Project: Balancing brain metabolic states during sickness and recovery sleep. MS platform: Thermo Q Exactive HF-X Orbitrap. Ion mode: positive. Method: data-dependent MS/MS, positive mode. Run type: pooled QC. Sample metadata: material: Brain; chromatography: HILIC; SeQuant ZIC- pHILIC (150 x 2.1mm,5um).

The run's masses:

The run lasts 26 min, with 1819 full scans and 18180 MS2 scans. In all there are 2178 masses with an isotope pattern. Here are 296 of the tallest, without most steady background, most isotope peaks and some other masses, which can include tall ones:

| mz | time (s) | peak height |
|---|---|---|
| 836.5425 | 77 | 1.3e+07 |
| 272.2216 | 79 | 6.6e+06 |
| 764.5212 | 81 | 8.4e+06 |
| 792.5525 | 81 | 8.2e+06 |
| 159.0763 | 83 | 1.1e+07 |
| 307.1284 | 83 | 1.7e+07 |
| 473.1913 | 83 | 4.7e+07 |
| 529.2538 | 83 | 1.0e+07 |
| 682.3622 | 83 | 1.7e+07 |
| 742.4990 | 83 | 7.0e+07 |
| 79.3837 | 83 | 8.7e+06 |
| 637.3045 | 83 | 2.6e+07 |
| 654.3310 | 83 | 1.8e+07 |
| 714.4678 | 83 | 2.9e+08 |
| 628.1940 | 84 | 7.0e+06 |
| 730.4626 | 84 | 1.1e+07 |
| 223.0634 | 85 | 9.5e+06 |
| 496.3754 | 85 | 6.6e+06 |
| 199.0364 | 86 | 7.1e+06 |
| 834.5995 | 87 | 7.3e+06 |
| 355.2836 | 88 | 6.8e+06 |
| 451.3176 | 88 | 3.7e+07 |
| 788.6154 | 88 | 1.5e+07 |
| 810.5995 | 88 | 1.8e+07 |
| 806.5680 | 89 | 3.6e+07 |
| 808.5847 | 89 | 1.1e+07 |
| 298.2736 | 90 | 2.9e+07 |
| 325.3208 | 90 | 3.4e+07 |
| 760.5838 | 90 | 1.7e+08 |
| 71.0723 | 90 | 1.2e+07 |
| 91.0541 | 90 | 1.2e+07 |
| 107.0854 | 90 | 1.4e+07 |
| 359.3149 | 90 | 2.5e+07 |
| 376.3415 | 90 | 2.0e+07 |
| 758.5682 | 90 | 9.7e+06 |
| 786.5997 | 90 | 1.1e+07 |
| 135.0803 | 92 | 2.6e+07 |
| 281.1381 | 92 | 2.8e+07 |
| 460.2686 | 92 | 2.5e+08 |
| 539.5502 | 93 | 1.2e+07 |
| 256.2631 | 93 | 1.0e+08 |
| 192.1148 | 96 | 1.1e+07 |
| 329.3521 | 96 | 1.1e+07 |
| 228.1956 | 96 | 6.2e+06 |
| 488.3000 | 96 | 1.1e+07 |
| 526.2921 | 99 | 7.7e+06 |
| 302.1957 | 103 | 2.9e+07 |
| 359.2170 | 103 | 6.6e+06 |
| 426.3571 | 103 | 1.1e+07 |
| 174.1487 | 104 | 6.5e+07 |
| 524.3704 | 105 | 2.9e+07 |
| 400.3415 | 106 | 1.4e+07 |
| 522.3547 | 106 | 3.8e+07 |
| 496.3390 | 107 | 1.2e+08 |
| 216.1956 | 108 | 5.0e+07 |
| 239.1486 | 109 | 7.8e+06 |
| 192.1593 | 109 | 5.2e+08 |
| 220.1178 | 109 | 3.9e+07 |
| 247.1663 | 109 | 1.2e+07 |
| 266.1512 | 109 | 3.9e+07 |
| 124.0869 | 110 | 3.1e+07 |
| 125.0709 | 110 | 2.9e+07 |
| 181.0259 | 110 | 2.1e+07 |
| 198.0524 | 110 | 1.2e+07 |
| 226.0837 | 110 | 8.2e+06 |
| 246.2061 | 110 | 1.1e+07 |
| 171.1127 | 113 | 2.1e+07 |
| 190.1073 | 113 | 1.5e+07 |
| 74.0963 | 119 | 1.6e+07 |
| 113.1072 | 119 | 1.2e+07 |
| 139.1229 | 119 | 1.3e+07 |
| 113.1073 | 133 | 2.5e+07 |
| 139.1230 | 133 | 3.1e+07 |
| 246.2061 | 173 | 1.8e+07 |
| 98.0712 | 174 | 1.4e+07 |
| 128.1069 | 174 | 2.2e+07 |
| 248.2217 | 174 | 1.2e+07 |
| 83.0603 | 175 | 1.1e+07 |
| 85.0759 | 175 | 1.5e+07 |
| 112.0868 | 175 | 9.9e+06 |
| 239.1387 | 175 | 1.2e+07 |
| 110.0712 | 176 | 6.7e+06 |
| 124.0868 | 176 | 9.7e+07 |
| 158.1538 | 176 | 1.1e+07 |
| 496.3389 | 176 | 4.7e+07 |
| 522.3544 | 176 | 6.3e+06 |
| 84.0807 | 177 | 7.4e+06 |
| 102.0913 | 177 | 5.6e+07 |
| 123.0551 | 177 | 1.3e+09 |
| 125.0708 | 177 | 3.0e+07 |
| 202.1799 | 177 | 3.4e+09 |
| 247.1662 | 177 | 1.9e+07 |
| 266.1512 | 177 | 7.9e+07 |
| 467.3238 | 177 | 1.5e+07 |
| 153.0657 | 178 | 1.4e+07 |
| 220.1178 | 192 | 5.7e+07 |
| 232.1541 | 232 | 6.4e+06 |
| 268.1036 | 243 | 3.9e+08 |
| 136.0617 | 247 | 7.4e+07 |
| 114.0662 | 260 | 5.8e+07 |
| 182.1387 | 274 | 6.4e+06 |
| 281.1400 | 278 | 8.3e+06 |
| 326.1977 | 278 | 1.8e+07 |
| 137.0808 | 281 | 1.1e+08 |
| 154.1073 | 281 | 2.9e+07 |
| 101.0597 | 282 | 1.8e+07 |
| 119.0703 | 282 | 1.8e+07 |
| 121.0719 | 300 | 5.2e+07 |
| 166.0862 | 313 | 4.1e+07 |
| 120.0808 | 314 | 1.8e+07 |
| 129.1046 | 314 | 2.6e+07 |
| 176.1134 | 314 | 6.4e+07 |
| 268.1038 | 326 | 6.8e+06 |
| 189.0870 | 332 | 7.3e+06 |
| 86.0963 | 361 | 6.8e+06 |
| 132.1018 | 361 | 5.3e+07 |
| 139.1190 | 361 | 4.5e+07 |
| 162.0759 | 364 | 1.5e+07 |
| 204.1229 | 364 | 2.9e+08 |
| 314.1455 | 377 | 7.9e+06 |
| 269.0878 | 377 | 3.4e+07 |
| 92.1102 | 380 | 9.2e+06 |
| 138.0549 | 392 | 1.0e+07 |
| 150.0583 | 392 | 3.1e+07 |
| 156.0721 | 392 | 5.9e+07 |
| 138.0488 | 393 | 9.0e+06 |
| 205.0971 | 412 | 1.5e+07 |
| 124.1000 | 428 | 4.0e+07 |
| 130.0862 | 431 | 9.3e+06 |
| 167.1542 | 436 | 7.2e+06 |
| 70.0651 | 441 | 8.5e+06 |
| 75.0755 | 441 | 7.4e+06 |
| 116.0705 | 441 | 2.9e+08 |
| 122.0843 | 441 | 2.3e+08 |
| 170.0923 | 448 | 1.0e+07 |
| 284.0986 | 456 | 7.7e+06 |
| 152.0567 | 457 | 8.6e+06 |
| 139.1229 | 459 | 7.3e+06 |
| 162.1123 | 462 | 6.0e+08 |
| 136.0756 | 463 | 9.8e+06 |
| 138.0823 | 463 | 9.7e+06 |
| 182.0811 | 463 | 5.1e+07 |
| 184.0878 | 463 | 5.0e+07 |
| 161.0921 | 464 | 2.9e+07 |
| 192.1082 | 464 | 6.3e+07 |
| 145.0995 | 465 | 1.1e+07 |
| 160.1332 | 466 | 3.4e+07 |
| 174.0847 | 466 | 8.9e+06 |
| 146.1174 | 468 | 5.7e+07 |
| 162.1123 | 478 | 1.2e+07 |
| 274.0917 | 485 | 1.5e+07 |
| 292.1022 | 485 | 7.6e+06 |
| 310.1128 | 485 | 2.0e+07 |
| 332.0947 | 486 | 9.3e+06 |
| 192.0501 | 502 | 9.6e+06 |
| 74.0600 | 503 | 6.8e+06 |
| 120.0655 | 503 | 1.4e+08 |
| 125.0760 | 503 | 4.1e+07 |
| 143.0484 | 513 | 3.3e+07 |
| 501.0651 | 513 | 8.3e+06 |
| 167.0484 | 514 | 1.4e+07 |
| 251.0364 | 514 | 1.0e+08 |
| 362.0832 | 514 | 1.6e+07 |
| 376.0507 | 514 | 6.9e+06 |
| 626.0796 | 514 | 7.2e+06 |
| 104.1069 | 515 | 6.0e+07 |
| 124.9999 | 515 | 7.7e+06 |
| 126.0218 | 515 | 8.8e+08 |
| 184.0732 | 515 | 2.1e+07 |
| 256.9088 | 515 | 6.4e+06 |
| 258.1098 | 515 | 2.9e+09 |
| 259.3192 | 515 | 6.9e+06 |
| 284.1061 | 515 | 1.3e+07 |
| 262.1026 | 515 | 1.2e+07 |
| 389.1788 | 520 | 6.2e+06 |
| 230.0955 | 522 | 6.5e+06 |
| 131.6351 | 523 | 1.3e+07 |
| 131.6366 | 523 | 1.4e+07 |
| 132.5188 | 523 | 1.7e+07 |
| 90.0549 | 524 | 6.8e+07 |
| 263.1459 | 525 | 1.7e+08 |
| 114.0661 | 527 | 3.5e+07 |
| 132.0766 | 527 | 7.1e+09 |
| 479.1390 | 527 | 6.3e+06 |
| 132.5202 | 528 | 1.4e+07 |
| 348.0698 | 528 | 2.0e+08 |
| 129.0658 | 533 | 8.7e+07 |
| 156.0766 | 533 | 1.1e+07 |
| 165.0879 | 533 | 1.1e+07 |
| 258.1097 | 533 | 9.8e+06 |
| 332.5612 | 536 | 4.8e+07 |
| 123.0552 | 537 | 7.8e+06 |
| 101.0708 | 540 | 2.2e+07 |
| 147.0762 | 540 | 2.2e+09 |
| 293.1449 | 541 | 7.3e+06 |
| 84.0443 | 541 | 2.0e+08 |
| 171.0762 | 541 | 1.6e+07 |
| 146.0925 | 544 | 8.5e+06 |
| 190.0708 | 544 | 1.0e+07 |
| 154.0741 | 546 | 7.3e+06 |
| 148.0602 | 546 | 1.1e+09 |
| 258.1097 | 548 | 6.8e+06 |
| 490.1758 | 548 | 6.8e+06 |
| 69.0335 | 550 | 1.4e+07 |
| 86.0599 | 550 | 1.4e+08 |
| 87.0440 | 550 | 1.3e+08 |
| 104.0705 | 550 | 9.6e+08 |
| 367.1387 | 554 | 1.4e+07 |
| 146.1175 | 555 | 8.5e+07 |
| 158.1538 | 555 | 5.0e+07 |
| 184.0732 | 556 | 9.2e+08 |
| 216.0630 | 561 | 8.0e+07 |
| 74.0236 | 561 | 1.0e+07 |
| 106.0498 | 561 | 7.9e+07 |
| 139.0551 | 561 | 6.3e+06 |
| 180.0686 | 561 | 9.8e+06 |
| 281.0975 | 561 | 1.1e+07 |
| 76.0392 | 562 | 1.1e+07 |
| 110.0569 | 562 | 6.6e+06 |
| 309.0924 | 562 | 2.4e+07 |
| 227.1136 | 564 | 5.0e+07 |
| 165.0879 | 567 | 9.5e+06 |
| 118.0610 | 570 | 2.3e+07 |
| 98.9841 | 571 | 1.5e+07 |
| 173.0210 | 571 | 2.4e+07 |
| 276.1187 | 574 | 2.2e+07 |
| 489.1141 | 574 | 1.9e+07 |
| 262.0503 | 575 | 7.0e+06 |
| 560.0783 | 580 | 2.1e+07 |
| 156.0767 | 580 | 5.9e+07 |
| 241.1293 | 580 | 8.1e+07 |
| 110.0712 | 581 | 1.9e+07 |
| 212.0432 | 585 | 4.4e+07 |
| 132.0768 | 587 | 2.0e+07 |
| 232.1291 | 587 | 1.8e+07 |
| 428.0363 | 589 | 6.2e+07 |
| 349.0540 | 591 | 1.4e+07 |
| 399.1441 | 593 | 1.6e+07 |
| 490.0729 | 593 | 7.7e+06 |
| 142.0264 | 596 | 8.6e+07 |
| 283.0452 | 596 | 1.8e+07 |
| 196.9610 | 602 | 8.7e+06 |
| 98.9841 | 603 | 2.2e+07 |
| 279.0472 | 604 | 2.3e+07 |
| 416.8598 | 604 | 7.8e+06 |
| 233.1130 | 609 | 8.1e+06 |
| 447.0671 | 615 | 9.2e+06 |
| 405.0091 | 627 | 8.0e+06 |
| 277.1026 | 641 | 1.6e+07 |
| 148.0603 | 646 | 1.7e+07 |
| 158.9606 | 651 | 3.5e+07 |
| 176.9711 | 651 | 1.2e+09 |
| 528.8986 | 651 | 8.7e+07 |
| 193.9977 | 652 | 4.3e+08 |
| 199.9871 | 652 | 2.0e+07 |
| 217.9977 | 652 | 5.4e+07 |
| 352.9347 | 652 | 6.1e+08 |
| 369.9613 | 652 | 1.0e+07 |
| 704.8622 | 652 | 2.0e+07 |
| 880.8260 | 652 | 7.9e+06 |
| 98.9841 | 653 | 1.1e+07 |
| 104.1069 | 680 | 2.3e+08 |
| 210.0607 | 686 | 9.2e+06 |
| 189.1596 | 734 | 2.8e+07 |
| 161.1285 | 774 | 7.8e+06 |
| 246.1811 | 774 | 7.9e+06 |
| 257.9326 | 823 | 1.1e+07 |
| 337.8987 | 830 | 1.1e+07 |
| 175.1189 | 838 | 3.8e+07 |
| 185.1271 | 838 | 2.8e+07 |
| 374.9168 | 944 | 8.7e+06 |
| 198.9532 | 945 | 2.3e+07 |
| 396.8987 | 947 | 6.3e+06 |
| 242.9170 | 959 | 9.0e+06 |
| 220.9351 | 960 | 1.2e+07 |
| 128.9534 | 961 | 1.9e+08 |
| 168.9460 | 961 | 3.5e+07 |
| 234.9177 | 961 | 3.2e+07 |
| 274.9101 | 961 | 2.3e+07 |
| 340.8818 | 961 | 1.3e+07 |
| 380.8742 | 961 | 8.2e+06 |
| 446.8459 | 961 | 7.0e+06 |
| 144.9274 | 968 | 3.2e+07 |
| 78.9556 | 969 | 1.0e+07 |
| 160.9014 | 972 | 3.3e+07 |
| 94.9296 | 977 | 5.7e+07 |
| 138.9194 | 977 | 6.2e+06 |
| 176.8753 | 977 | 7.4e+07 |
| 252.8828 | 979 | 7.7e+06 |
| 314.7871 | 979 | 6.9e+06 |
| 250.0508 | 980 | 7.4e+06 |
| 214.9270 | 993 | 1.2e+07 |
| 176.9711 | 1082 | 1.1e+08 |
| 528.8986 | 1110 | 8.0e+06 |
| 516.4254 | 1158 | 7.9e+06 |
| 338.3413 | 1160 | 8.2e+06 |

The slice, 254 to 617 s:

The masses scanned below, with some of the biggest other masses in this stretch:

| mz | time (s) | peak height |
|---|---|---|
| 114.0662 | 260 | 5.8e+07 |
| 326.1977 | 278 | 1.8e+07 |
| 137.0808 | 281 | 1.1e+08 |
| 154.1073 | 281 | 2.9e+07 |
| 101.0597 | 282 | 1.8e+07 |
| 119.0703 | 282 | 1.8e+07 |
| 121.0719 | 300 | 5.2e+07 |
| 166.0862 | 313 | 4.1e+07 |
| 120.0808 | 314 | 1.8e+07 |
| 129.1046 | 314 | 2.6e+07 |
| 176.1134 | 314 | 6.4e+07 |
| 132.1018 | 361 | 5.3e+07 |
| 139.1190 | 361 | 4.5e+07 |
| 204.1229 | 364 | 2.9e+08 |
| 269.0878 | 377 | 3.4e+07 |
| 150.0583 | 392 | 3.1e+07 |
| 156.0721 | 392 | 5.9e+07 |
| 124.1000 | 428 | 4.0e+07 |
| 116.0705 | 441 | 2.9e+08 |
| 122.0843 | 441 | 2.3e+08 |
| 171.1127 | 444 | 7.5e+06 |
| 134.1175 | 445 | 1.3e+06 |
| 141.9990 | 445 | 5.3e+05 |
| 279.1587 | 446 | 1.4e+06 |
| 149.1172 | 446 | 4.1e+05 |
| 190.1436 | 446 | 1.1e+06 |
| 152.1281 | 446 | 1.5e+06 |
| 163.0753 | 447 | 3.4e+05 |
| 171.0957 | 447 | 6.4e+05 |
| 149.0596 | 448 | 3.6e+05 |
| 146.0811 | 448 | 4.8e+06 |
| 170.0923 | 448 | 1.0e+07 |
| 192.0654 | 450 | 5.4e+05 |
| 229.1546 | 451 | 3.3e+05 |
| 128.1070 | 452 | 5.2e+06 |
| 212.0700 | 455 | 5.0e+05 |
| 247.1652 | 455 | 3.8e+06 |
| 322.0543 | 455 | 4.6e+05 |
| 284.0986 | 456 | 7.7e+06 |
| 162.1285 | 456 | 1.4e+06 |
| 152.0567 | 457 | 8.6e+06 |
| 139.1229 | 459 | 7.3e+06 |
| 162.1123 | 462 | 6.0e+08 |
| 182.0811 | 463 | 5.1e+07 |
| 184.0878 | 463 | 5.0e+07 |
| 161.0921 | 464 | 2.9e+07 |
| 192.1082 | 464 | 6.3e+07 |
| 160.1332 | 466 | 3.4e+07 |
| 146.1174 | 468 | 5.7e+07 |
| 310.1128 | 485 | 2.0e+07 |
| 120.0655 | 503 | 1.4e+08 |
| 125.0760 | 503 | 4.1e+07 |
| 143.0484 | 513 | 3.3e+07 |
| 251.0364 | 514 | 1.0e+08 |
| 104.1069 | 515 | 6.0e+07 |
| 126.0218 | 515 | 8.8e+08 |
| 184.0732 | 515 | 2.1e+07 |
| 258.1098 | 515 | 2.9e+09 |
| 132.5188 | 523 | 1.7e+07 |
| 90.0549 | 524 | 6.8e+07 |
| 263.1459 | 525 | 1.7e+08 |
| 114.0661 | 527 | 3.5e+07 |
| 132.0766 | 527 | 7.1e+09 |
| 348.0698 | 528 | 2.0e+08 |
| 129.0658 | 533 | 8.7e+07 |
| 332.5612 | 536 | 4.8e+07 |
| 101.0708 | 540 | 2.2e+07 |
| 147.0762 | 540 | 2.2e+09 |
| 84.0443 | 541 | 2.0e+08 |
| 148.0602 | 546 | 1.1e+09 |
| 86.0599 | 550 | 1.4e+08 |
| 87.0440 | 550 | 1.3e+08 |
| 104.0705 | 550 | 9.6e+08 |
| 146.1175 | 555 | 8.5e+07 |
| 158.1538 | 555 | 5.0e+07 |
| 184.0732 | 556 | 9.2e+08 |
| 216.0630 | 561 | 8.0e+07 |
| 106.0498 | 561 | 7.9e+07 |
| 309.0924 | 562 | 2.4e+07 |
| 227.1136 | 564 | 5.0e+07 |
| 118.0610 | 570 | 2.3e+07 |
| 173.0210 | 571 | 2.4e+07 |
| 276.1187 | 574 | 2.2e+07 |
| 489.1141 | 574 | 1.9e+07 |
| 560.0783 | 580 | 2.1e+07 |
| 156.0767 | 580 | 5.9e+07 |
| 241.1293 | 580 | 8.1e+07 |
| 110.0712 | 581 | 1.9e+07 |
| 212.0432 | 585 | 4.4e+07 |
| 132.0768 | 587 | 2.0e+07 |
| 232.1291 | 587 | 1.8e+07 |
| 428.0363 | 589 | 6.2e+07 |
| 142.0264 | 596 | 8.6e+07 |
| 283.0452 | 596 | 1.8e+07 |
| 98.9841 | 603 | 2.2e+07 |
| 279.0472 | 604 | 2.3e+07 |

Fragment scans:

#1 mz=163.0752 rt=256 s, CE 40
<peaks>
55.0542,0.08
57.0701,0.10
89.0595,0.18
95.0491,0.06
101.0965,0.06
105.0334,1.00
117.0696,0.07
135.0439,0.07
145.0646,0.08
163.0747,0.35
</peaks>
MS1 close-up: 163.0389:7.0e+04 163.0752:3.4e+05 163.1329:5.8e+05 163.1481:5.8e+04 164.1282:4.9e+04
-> Ion C10H11O2+, likely [M+H]+ of C10H10O2; structure open.
Candidates for C10H10O2 [M+H]+, with the chance of each: Allyl benzoate, C=CCOC(=O)c1ccccc1 0.41; Benzoylacetone, CC(=O)CC(=O)c1ccccc1 0.11; 2-hydroxy-1-phenylbut-3-en-1-one, C=CC(O)C(=O)c1ccccc1 0.04; other 0.44
Peak assignments: 55.0542: C4H7+ loss of C6H4O2; 95.0491: C6H7O+ loss of C4H4O; 105.0334: C7H5O+ loss of C3H6O; 117.0696: C9H9+ loss of CH2O2; 135.0439: C8H7O2+ loss of C2H4; 145.0646: C10H9O+ loss of H2O; 163.0747: C10H11O2+ (precursor)

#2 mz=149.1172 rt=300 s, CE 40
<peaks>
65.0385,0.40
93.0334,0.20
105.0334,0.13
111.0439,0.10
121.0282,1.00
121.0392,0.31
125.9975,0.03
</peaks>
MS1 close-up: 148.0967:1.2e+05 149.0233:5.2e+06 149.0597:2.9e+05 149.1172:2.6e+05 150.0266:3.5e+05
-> Tentative composition C7H17O3+. The spectrum may be mixed.

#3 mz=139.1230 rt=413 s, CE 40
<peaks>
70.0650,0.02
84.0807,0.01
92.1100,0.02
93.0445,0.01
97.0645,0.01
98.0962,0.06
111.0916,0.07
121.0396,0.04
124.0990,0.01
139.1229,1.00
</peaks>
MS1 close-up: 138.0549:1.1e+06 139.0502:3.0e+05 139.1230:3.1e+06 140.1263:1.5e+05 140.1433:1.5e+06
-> Ion formula C8H15N2+; adduct and structure open.
Peak assignments: 70.0650: C4H8N+ loss of C4H7N; 84.0807: C5H10N+ loss of C3H5N; 98.0962: C6H12N+ loss of C2H3N; 111.0916: C6H11N2+ loss of C2H4; 139.1229: C8H15N2+ (precursor)

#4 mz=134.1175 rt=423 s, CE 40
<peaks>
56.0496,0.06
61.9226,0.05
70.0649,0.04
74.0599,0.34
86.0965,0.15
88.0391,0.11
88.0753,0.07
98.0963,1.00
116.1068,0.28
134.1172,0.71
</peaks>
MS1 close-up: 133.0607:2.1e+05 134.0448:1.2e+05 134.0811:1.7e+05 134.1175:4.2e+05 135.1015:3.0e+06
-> [M+H]+ of C6H15NO2, probably Diisopropanolamine, CC(O)CNCC(C)O.
Candidates for C6H15NO2 [M+H]+, with the chance of each: Diisopropanolamine, CC(O)CNCC(C)O 0.85; other 0.15
Peak assignments: 56.0496: C3H6N+; 70.0649: C4H8N+; 74.0599: C3H8NO+ loss of C3H8O; 86.0965: C5H12N+ loss of CH4O2; 88.0753: C4H10NO+ loss of C2H6O; 98.0963: C6H12N+ loss of 2 H2O; 116.1068: C6H14NO+ loss of H2O; 134.1172: C6H16NO2+ (precursor)

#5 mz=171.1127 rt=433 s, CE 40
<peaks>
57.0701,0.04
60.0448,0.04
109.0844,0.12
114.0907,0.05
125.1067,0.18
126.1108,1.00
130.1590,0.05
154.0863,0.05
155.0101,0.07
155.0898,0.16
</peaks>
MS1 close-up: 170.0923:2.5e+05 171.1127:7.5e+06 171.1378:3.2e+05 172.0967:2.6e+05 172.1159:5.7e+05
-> Ion C8H15N2O2+, likely [M+H]+ of C8H14N2O2; structure open. Much of the strong signal is not assigned to this ion.

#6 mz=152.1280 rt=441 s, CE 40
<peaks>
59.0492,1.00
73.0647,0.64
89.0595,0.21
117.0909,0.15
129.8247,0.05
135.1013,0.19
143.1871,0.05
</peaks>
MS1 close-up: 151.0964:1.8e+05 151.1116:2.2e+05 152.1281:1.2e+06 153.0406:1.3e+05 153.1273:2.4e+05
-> Ion C6H18NO3+, likely [M+NH4]+ of C6H14O3; structure open.
Peak assignments: 59.0492: C3H7O+; 73.0647: C4H9O+; 89.0595: C4H9O2+; 117.0909: C6H13O2+ loss of H2O + NH3; 135.1013: C6H15O3+ loss of NH3

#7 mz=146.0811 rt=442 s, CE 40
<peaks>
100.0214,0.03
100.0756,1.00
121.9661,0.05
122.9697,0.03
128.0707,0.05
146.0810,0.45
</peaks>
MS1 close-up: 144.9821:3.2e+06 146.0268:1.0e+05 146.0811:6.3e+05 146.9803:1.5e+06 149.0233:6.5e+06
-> Ion C6H12NO3+, likely [M+H]+ of C6H11NO3; structure open.
Candidates for C6H11NO3 [M+H]+, with the chance of each: CN1CC(O)CC1C(=O)O 0.30; O=C(O)C1CCC(O)CN1 0.09; other 0.61
Peak assignments: 100.0756: C5H10NO+ loss of CH2O2; 128.0707: C6H10NO2+ loss of H2O; 146.0810: C6H12NO3+ (precursor)

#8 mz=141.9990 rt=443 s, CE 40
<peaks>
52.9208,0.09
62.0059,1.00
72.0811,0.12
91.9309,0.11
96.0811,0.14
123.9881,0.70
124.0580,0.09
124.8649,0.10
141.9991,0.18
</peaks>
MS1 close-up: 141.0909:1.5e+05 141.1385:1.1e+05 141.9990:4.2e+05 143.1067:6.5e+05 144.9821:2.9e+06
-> Ion C2H8NO2S2+, likely [M+H]+ of C2H7NO2S2; structure open.
Candidates for C2H7NO2S2 [M+H]+, with the chance of each: Thiotaurine, NCCS(=O)(O)=S 0.17; [hydroxysulfonothioyl(methyl)amino]methane, CN(C)S(=O)(O)=S 0.07; N-methyl-N-sulfanylmethanesulfonamide, CN(S)S(C)(=O)=O 0.05; other 0.71
Peak assignments: 62.0059: CH4NS+ loss of CH4O2S; 123.9881: C2H6NOS2+ loss of H2O; 141.9991: C2H8NO2S2+ (precursor)

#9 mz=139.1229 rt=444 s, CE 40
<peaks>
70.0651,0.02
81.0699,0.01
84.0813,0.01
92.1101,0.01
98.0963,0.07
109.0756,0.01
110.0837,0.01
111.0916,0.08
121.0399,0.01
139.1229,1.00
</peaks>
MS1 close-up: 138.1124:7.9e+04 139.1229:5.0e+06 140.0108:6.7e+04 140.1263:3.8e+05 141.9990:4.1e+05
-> Ion formula C8H15N2+; adduct and structure open.
Peak assignments: 70.0651: C4H8N+ loss of C4H7N; 81.0699: C6H9+ loss of C2H6N2; 84.0813: C5H10N+ loss of C3H5N; 98.0963: C6H12N+ loss of C2H3N; 109.0756: C6H9N2+ loss of C2H6; 111.0916: C6H11N2+ loss of C2H4; 139.1229: C8H15N2+ (precursor)

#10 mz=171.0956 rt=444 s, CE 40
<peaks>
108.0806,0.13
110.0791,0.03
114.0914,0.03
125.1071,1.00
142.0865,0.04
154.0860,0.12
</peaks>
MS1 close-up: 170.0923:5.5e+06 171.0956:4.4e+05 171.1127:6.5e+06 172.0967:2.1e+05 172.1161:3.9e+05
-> Ion formula C7H12N3O2+; adduct and structure open. The selected precursor is its M+1 isotope peak. The spectrum may be mixed.

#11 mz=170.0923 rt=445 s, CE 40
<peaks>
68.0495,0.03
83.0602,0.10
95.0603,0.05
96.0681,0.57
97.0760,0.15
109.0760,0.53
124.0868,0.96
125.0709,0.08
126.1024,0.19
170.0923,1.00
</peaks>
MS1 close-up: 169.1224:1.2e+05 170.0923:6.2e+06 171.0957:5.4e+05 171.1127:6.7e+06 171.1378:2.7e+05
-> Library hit: 3-methylhistidine; C7H11N3O2; [M+H]+; C(N)(Cc1cncn1C)C(=O)O. Could also be 1-Methyl-L-histidine (Cn1cnc(CC(N)C(=O)O)c1).
Peak assignments: 68.0495: C4H6N+ loss of C3H6N2O2; 83.0602: C4H7N2+ loss of C3H5NO2; 95.0603: C5H7N2+ loss of C2H5NO2; 97.0760: C5H9N2+ loss of C2H3NO2; 109.0760: C6H9N2+ loss of CH3NO2; 124.0868: C6H10N3+ loss of CH2O2; 125.0709: C6H9N2O+ loss of CH3NO; 126.1024: C6H12N3+ loss of CO2; 170.0923: C7H12N3O2+ (precursor)

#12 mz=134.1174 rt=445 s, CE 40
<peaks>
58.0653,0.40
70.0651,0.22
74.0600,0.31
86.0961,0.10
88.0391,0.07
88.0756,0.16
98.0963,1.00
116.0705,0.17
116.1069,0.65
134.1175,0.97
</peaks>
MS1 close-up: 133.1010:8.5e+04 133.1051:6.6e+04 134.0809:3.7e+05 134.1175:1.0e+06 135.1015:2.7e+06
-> Formula C6H15NO2, ion [M+H]+. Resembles Diisopropanolamine (CC(O)CNCC(C)O) but not peak for peak; possibly an isomer. The isomer CC(CO)NCCCO fits about as well.
Peak assignments: 58.0653: C3H8N+ loss of C3H8O2; 70.0651: C4H8N+; 98.0963: C6H12N+ loss of 2 H2O; 116.1069: C6H14NO+ loss of H2O; 134.1175: C6H16NO2+ (precursor)

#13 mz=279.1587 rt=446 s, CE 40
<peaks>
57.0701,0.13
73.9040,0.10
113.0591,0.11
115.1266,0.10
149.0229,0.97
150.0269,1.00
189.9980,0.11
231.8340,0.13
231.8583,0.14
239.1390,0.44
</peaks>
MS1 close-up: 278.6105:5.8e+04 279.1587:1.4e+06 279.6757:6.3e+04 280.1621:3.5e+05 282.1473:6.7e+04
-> Ion formula C16H23O4+; adduct and structure open. Much of the strong signal is not assigned to this ion.

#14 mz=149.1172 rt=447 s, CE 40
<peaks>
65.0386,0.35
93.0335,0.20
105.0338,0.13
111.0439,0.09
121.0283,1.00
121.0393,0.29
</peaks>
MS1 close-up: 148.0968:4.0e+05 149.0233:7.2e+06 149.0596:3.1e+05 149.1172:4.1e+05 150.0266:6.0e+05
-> Tentative composition C7H17O3+. The spectrum may be mixed.

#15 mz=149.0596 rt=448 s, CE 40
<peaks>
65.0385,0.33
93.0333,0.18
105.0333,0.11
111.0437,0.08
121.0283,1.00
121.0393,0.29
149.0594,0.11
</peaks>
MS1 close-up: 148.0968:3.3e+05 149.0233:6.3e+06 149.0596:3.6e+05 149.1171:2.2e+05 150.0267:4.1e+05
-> Ion formula C9H9O2+; adduct and structure open.
Candidates for C9H10O3 [M+H-H2O]+, with the chance of each: Ethyl salicylate, CCOC(=O)c1ccccc1O 0.20; 2-Ethoxybenzoic acid, CCOc1ccccc1C(=O)O 0.03; other 0.77
Peak assignments: 65.0385: C5H5+ loss of C4H4O2; 93.0333: C6H5O+ loss of C3H4O; 105.0333: C7H5O+ loss of C2H4O; 111.0437: C6H7O2+ loss of C3H2; 121.0283: C7H5O2+ loss of C2H4; 149.0594: C9H9O2+ (precursor)

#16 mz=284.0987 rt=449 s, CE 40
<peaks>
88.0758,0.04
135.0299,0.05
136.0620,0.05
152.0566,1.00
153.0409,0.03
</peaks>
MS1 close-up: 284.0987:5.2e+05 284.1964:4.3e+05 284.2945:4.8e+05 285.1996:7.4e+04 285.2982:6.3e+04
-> Ion C10H14N5O5+, likely [M+H]+ of C10H13N5O5; structure open.
Candidates for C10H13N5O5 [M+H]+, with the chance of each: Guanosine, Nc1nc2c(ncn2C2OC(CO)C(O)C2O)c(=O)[nH]1 0.43; other 0.57
Peak assignments: 135.0299: C5H3N4O+ loss of C5H11NO4; 136.0620: C5H6N5+ loss of C5H8O5; 152.0566: C5H6N5O+ loss of C5H8O4

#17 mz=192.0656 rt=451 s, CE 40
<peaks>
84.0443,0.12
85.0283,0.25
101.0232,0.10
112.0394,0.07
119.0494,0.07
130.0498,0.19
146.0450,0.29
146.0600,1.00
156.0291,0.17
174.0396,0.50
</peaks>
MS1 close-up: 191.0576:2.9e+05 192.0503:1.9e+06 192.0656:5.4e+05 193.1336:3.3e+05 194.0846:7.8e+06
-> Tentative composition C10H10NO3+. The spectrum may be mixed.
Candidates for C10H9NO3 [M+H]+, with the chance of each: 2-oxo-1,2,3,4-tetrahydroquinoline-4-carboxylic acid, O=C(O)C1CC(O)=Nc2ccccc21 0.10; other 0.90
Peak assignments: 84.0443: C4H6NO+ loss of C6H4O2; 85.0283: C4H5O2+ loss of C6H5NO; 101.0232: C4H5O3+ loss of C6H5N; 112.0394: C5H6NO2+ loss of C5H4O; 119.0494: C8H7O+ loss of C2H3NO2; 146.0600: C9H8NO+ loss of CH2O2

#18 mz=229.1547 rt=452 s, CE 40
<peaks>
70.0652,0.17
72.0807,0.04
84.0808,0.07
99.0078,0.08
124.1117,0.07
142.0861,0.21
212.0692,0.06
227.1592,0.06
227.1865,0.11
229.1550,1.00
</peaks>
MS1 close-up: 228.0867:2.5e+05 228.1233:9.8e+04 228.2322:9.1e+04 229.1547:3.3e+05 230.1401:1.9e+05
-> Tentative composition C11H21N2O3+. The call may need more than this one scan.
Candidates for C11H20N2O3 [M]+, with the chance of each: Tmap, CC(C(=O)N1CCCC1C(=O)[O-])[N+](C)(C)C 0.49; other 0.51
Peak assignments: 70.0652: C4H8N+ loss of C7H13NO3; 72.0807: C4H10N+ loss of C7H11NO3; 84.0808: C5H10N+ loss of C6H11NO3; 99.0078: C4H3O3+ loss of C7H18N2; 124.1117: C8H14N+ loss of C3H7NO3; 142.0861: C7H12NO2+ loss of C4H9NO; 229.1550: C11H21N2O3+ (precursor)

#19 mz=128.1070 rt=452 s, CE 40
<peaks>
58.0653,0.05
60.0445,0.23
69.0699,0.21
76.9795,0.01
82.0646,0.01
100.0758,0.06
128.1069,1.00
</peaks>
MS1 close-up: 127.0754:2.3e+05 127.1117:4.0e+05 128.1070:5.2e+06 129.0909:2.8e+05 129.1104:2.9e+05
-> Ion formula C7H14NO+; adduct and structure open.
Peak assignments: 58.0653: C3H8N+ loss of C4H6O; 60.0445: C2H6NO+ loss of C5H8; 69.0699: C5H9+ loss of C2H5NO; 82.0646: C5H8N+ loss of C2H6O; 100.0758: C5H10NO+ loss of C2H4; 128.1069: C7H14NO+ (precursor)

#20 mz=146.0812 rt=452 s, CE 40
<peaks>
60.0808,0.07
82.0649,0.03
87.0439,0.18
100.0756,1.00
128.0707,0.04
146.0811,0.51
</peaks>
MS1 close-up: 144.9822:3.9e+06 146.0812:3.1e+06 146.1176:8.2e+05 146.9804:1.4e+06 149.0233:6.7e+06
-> Ion C6H12NO3+, likely [M+H]+ of C6H11NO3; structure open.
Candidates for C6H11NO3 [M+H]+, with the chance of each: CN1CC(O)CC1C(=O)O 0.11; O=C(O)C1CCC(O)CN1 0.03; other 0.86
Peak assignments: 60.0808: C3H10N+ loss of C3H2O3; 87.0439: C4H7O2+ loss of C2H5NO; 100.0756: C5H10NO+ loss of CH2O2; 128.0707: C6H10NO2+ loss of H2O; 146.0811: C6H12NO3+ (precursor)

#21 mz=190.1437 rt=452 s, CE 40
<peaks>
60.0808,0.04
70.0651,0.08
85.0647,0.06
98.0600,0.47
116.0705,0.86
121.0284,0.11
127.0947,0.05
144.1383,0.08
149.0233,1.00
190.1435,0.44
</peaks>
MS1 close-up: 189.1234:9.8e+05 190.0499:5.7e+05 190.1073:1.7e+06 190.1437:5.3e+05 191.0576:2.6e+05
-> Ion formula C9H20NO3+; adduct and structure open. The spectrum may be mixed.
Peak assignments: 70.0651: C4H8N+ loss of C5H12O3; 85.0647: C5H9O+ loss of C4H11NO2; 98.0600: C5H8NO+; 116.0705: C5H10NO2+ loss of C4H10O; 144.1383: C8H18NO+ loss of CH2O2; 190.1435: C9H20NO3+ (precursor)

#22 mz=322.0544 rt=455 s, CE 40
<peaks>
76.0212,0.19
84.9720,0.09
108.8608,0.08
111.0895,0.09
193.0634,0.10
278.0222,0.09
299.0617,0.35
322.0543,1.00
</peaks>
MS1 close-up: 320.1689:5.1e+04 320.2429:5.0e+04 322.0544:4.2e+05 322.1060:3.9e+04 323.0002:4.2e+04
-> Elutes with scan 16, and the two masses fit one molecule, C10H13N5O5, as [M+H]+ there and [M+K]+ here. The ion is then C10H13KN5O5+.

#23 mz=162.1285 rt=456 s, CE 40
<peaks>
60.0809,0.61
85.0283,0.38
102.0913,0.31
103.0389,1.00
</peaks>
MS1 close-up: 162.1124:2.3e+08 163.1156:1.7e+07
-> No confident formula. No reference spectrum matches. The spectrum may be mixed.

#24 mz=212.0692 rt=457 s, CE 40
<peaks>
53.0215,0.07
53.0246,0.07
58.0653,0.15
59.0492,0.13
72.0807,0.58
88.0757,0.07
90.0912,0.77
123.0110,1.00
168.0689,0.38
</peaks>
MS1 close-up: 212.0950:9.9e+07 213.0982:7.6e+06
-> Low-mass fragments fit 90.0912 C4H12NO+, 88.0757 C4H10NO+, 72.0807 C4H10N+, 59.0492 C3H7O+, 58.0653 C3H8N+. No confident formula. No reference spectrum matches. The spectrum may be mixed.

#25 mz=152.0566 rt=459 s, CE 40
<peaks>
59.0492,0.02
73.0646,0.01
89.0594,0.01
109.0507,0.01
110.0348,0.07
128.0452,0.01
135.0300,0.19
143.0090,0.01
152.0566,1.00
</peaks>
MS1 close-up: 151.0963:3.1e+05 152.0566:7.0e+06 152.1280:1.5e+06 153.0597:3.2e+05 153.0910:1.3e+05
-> Ion formula C5H6N5O+; adduct and structure open.
Peak assignments: 109.0507: C4H5N4+ loss of HNCO; 110.0348: C4H4N3O+ loss of CH2N2; 135.0300: C5H3N4O+ loss of NH3; 152.0566: C5H6N5O+ (precursor)

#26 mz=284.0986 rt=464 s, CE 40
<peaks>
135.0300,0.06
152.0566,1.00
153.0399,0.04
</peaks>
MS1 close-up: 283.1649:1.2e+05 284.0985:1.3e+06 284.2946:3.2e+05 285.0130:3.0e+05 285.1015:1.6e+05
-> Ion C10H14N5O5+, likely [M+H]+ of C10H13N5O5; structure open.
Candidates for C10H13N5O5 [M+H]+, with the chance of each: Guanosine, Nc1nc2c(ncn2C2OC(CO)C(O)C2O)c(=O)[nH]1 0.43; other 0.57
Peak assignments: 135.0300: C5H3N4O+ loss of C5H11NO4; 152.0566: C5H6N5O+ loss of C5H8O4

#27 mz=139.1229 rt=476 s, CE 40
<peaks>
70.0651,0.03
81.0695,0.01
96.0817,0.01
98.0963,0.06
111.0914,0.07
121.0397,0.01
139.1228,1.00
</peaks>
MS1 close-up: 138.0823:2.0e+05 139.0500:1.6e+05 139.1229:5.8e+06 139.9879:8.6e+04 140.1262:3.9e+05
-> Ion formula C8H15N2+; adduct and structure open.
Peak assignments: 70.0651: C4H8N+ loss of C4H7N; 81.0695: C6H9+ loss of C2H6N2; 96.0817: C6H10N+ loss of C2H5N; 98.0963: C6H12N+ loss of C2H3N; 111.0914: C6H11N2+ loss of C2H4; 139.1228: C8H15N2+ (precursor)

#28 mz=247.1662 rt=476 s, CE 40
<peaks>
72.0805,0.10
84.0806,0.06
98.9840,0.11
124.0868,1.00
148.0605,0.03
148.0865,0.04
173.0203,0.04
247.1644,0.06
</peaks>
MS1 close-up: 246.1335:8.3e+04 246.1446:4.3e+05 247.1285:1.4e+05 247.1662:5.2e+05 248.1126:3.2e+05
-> Ion formula C12H19N6+; adduct and structure open.
Peak assignments: 72.0805: C4H10N+ loss of C8H9N5; 84.0806: C5H10N+ loss of C7H9N5; 124.0868: C6H10N3+ loss of C6H9N3; 148.0865: C8H10N3+ loss of C4H9N3; 247.1644: C12H19N6+ (precursor)

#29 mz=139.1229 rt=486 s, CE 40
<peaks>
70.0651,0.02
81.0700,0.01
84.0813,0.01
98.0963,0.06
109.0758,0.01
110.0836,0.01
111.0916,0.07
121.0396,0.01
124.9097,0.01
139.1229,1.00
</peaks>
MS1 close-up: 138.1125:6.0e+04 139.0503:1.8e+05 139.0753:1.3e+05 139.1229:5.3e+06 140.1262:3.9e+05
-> Ion formula C8H15N2+; adduct and structure open.
Peak assignments: 70.0651: C4H8N+ loss of C4H7N; 81.0700: C6H9+ loss of C2H6N2; 84.0813: C5H10N+ loss of C3H5N; 98.0963: C6H12N+ loss of C2H3N; 109.0758: C6H9N2+ loss of C2H6; 111.0916: C6H11N2+ loss of C2H4; 139.1229: C8H15N2+ (precursor)

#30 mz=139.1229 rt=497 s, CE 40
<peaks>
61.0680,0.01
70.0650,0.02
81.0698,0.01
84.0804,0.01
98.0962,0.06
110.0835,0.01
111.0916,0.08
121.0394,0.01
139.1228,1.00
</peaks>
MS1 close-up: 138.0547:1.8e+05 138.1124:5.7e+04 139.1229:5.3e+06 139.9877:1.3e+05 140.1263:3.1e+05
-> Ion formula C8H15N2+; adduct and structure open.
Peak assignments: 70.0650: C4H8N+ loss of C4H7N; 81.0698: C6H9+ loss of C2H6N2; 84.0804: C5H10N+ loss of C3H5N; 98.0962: C6H12N+ loss of C2H3N; 111.0916: C6H11N2+ loss of C2H4; 139.1228: C8H15N2+ (precursor)

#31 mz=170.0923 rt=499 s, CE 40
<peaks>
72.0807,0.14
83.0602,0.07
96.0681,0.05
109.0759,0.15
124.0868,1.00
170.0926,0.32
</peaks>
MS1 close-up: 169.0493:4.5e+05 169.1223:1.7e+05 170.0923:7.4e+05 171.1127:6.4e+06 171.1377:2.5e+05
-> Ion formula C7H12N3O2+; adduct and structure open.
Peak assignments: 72.0807: C4H10N+ loss of C3H2N2O2; 83.0602: C4H7N2+ loss of C3H5NO2; 109.0759: C6H9N2+ loss of CH3NO2; 124.0868: C6H10N3+ loss of CH2O2; 170.0926: C7H12N3O2+ (precursor)

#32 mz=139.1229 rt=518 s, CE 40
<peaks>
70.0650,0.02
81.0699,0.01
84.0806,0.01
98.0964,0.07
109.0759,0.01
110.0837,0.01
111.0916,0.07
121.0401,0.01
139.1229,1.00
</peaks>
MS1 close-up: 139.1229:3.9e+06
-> Ion formula C8H15N2+; adduct and structure open.
Peak assignments: 70.0650: C4H8N+ loss of C4H7N; 81.0699: C6H9+ loss of C2H6N2; 84.0806: C5H10N+ loss of C3H5N; 98.0964: C6H12N+ loss of C2H3N; 109.0759: C6H9N2+ loss of C2H6; 111.0916: C6H11N2+ loss of C2H4; 139.1229: C8H15N2+ (precursor)

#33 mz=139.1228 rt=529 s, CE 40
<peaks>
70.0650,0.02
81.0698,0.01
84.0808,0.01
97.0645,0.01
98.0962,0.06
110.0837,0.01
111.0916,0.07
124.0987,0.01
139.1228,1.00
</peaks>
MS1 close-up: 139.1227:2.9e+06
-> Ion formula C8H15N2+; adduct and structure open.
Peak assignments: 70.0650: C4H8N+ loss of C4H7N; 81.0698: C6H9+ loss of C2H6N2; 84.0808: C5H10N+ loss of C3H5N; 98.0962: C6H12N+ loss of C2H3N; 111.0916: C6H11N2+ loss of C2H4; 139.1228: C8H15N2+ (precursor)

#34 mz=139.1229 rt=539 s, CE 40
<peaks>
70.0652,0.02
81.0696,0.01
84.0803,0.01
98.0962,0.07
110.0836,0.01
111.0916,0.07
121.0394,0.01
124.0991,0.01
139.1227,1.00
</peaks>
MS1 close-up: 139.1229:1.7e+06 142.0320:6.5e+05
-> Ion formula C8H15N2+; adduct and structure open.
Peak assignments: 70.0652: C4H8N+ loss of C4H7N; 81.0696: C6H9+ loss of C2H6N2; 84.0803: C5H10N+ loss of C3H5N; 98.0962: C6H12N+ loss of C2H3N; 111.0916: C6H11N2+ loss of C2H4; 139.1227: C8H15N2+ (precursor)

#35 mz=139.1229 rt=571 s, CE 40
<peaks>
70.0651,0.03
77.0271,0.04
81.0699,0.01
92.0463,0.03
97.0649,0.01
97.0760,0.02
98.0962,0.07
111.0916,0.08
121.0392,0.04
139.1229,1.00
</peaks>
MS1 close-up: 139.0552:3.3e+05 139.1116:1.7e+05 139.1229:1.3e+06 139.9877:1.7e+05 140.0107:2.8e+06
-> Ion formula C8H15N2+; adduct and structure open.
Peak assignments: 70.0651: C4H8N+ loss of C4H7N; 81.0699: C6H9+ loss of C2H6N2; 97.0760: C5H9N2+ loss of C3H6; 98.0962: C6H12N+ loss of C2H3N; 111.0916: C6H11N2+ loss of C2H4; 139.1229: C8H15N2+ (precursor)

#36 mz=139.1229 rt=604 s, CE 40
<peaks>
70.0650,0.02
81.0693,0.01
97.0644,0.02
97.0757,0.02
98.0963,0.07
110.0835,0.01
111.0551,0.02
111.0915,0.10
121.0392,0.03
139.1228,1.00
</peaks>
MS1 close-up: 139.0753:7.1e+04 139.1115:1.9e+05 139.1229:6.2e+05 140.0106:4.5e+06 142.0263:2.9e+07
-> Ion formula C8H15N2+; adduct and structure open.
Peak assignments: 70.0650: C4H8N+ loss of C4H7N; 81.0693: C6H9+ loss of C2H6N2; 97.0757: C5H9N2+ loss of C3H6; 98.0963: C6H12N+ loss of C2H3N; 111.0915: C6H11N2+ loss of C2H4; 139.1228: C8H15N2+ (precursor)

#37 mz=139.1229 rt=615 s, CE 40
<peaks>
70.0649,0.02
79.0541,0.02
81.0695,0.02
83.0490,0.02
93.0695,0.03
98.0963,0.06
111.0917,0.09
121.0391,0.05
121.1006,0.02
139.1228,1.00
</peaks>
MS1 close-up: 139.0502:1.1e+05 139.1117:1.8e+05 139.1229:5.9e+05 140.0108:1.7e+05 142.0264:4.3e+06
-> Ion formula C8H15N2+; adduct and structure open.
Peak assignments: 70.0649: C4H8N+ loss of C4H7N; 79.0541: C6H7+ loss of C2H8N2; 81.0695: C6H9+ loss of C2H6N2; 93.0695: C7H9+ loss of CH6N2; 98.0963: C6H12N+ loss of C2H3N; 111.0917: C6H11N2+ loss of C2H4; 139.1228: C8H15N2+ (precursor)

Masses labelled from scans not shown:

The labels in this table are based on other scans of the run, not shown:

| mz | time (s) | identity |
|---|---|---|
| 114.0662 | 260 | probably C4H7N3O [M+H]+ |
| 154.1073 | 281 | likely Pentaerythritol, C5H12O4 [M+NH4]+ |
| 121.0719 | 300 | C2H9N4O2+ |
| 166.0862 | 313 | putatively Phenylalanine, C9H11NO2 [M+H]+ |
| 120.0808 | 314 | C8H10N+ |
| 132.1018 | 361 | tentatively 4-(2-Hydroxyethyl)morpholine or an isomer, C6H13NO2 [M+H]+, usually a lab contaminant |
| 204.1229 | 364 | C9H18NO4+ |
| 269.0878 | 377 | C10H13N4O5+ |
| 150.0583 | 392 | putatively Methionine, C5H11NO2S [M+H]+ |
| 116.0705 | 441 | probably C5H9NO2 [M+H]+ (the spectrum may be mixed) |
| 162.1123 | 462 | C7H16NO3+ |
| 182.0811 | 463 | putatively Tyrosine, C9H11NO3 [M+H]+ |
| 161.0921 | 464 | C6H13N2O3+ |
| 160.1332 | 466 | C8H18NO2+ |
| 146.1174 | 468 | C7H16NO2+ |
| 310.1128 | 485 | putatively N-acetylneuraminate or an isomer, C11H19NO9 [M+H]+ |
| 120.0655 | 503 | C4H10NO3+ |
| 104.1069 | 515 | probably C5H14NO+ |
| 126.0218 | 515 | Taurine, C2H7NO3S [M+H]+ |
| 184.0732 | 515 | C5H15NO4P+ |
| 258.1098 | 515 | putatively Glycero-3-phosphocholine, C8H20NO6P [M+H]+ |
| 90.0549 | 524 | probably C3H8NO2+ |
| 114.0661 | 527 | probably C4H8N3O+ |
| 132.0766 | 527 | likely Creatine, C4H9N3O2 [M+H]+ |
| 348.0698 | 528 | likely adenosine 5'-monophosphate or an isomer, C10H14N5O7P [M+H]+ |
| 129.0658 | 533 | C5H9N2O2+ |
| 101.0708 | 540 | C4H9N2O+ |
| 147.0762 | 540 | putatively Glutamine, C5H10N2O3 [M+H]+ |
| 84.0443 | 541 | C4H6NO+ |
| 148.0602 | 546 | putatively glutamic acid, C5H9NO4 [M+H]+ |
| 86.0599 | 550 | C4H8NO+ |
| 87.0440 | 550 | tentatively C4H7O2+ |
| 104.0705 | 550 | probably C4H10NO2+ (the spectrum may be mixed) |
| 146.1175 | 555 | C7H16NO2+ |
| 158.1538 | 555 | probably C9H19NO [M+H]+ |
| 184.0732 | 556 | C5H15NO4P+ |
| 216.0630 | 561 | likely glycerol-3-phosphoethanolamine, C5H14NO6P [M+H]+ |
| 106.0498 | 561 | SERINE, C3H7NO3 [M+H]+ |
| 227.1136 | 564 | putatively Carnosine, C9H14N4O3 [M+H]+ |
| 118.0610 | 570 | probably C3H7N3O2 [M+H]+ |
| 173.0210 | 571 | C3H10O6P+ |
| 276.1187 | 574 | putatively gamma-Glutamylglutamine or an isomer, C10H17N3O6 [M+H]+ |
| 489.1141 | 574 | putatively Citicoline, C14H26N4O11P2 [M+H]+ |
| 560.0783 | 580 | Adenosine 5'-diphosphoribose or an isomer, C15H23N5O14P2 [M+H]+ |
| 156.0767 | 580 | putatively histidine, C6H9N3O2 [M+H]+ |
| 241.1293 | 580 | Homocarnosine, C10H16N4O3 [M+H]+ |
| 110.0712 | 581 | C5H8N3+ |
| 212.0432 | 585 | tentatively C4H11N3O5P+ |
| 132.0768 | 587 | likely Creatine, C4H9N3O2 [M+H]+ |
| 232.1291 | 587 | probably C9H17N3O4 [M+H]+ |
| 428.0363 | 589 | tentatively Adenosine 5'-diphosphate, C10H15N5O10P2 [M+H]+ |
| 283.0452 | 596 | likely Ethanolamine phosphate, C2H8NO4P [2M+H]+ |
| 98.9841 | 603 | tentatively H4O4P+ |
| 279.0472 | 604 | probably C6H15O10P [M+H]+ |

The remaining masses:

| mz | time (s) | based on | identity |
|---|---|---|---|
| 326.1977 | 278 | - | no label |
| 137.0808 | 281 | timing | probably [M+H]+ of the molecule that gives 154.1073 (likely Pentaerythritol) |
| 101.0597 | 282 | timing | probably [M+H-2H2O]+ of the molecule that gives 154.1073 (likely Pentaerythritol) |
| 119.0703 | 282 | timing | probably [M+H-H2O]+ of the molecule that gives 154.1073 (likely Pentaerythritol) |
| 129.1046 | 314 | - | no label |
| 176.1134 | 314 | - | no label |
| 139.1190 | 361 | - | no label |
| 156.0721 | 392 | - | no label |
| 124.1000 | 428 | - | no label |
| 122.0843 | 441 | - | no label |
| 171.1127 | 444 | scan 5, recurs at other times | probably C8H14N2O2 [M+H]+ (the spectrum may be mixed) (perhaps background, or a peak's tail) |
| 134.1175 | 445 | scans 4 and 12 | likely Diisopropanolamine, C6H15NO2 [M+H]+, usually a lab contaminant |
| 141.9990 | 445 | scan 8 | probably C2H7NO2S2 [M+H]+ |
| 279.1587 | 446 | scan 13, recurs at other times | probably C16H23O4+ (the spectrum may be mixed) (perhaps background, or a peak's tail) |
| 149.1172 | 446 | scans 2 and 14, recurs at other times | tentatively C7H17O3+ (the spectrum may be mixed) (perhaps background, or a peak's tail) |
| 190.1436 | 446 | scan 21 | C9H20NO3+ (the spectrum may be mixed) |
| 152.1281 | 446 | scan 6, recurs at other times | probably C6H14O3 [M+NH4]+ (perhaps background, or a peak's tail) |
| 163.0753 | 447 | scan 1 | probably C10H10O2 [M+H]+ |
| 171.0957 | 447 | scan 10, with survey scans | probably an isotope peak of 170.0923 |
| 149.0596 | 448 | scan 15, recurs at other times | C9H9O2+ (perhaps background, or a peak's tail) |
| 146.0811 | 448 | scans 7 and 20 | probably C6H11NO3 [M+H]+ |
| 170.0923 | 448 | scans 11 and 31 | putatively 3-methylhistidine or an isomer, C7H11N3O2 [M+H]+ |
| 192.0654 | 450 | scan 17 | tentatively C10H10NO3+ (the spectrum may be mixed) |
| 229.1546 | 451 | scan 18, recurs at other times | tentatively C11H21N2O3+ (perhaps background, or a peak's tail) |
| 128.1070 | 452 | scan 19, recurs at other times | C7H14NO+ (perhaps background, or a peak's tail) |
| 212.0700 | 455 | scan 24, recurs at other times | no label (perhaps background, or a peak's tail) |
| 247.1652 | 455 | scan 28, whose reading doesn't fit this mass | no label |
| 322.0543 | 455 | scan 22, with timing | probably [M+K]+ of the molecule that gives 284.0986 (C10H13N5O5) |
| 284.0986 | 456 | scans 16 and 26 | probably C10H13N5O5 [M+H]+ |
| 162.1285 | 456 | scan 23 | no label |
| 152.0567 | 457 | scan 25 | C5H6N5O+ |
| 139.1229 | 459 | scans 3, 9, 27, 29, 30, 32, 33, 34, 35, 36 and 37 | C8H15N2+ |
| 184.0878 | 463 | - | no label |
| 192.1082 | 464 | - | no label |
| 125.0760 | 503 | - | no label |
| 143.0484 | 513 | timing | probably [M+NH4]+ of the molecule that gives 126.0218 (Taurine) |
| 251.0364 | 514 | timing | probably [2M+H]+ of the molecule that gives 126.0218 (Taurine) |
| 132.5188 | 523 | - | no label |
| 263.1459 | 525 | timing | probably [2M+H]+ of the molecule that gives 132.0766 (likely Creatine) |
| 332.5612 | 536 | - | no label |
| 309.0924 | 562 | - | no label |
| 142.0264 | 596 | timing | probably [M+H]+ of the molecule that gives 283.0452 (likely Ethanolamine phosphate) |

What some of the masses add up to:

- At 281 s, 4 masses probably come from one molecule, likely Pentaerythritol (C5H12O4): 154.1073 [M+NH4]+, 137.0808 [M+H]+, 119.0703 [M+H-H2O]+ and 101.0597 [M+H-2H2O]+.
- At 456 s, 2 masses probably come from one molecule, C10H13N5O5: 284.0986 [M+H]+ and 322.0543 [M+K]+.
- At 515 s, 3 masses probably come from one molecule, Taurine (C2H7NO3S): 126.0218 [M+H]+, 143.0484 [M+NH4]+ and 251.0364 [2M+H]+.
- At 527 s, 2 masses probably come from one molecule, likely Creatine (C4H9N3O2): 132.0766 [M+H]+ and 263.1459 [2M+H]+.
- At 596 s, 2 masses probably come from one molecule, likely Ethanolamine phosphate (C2H8NO4P): 283.0452 [2M+H]+ and 142.0264 [M+H]+.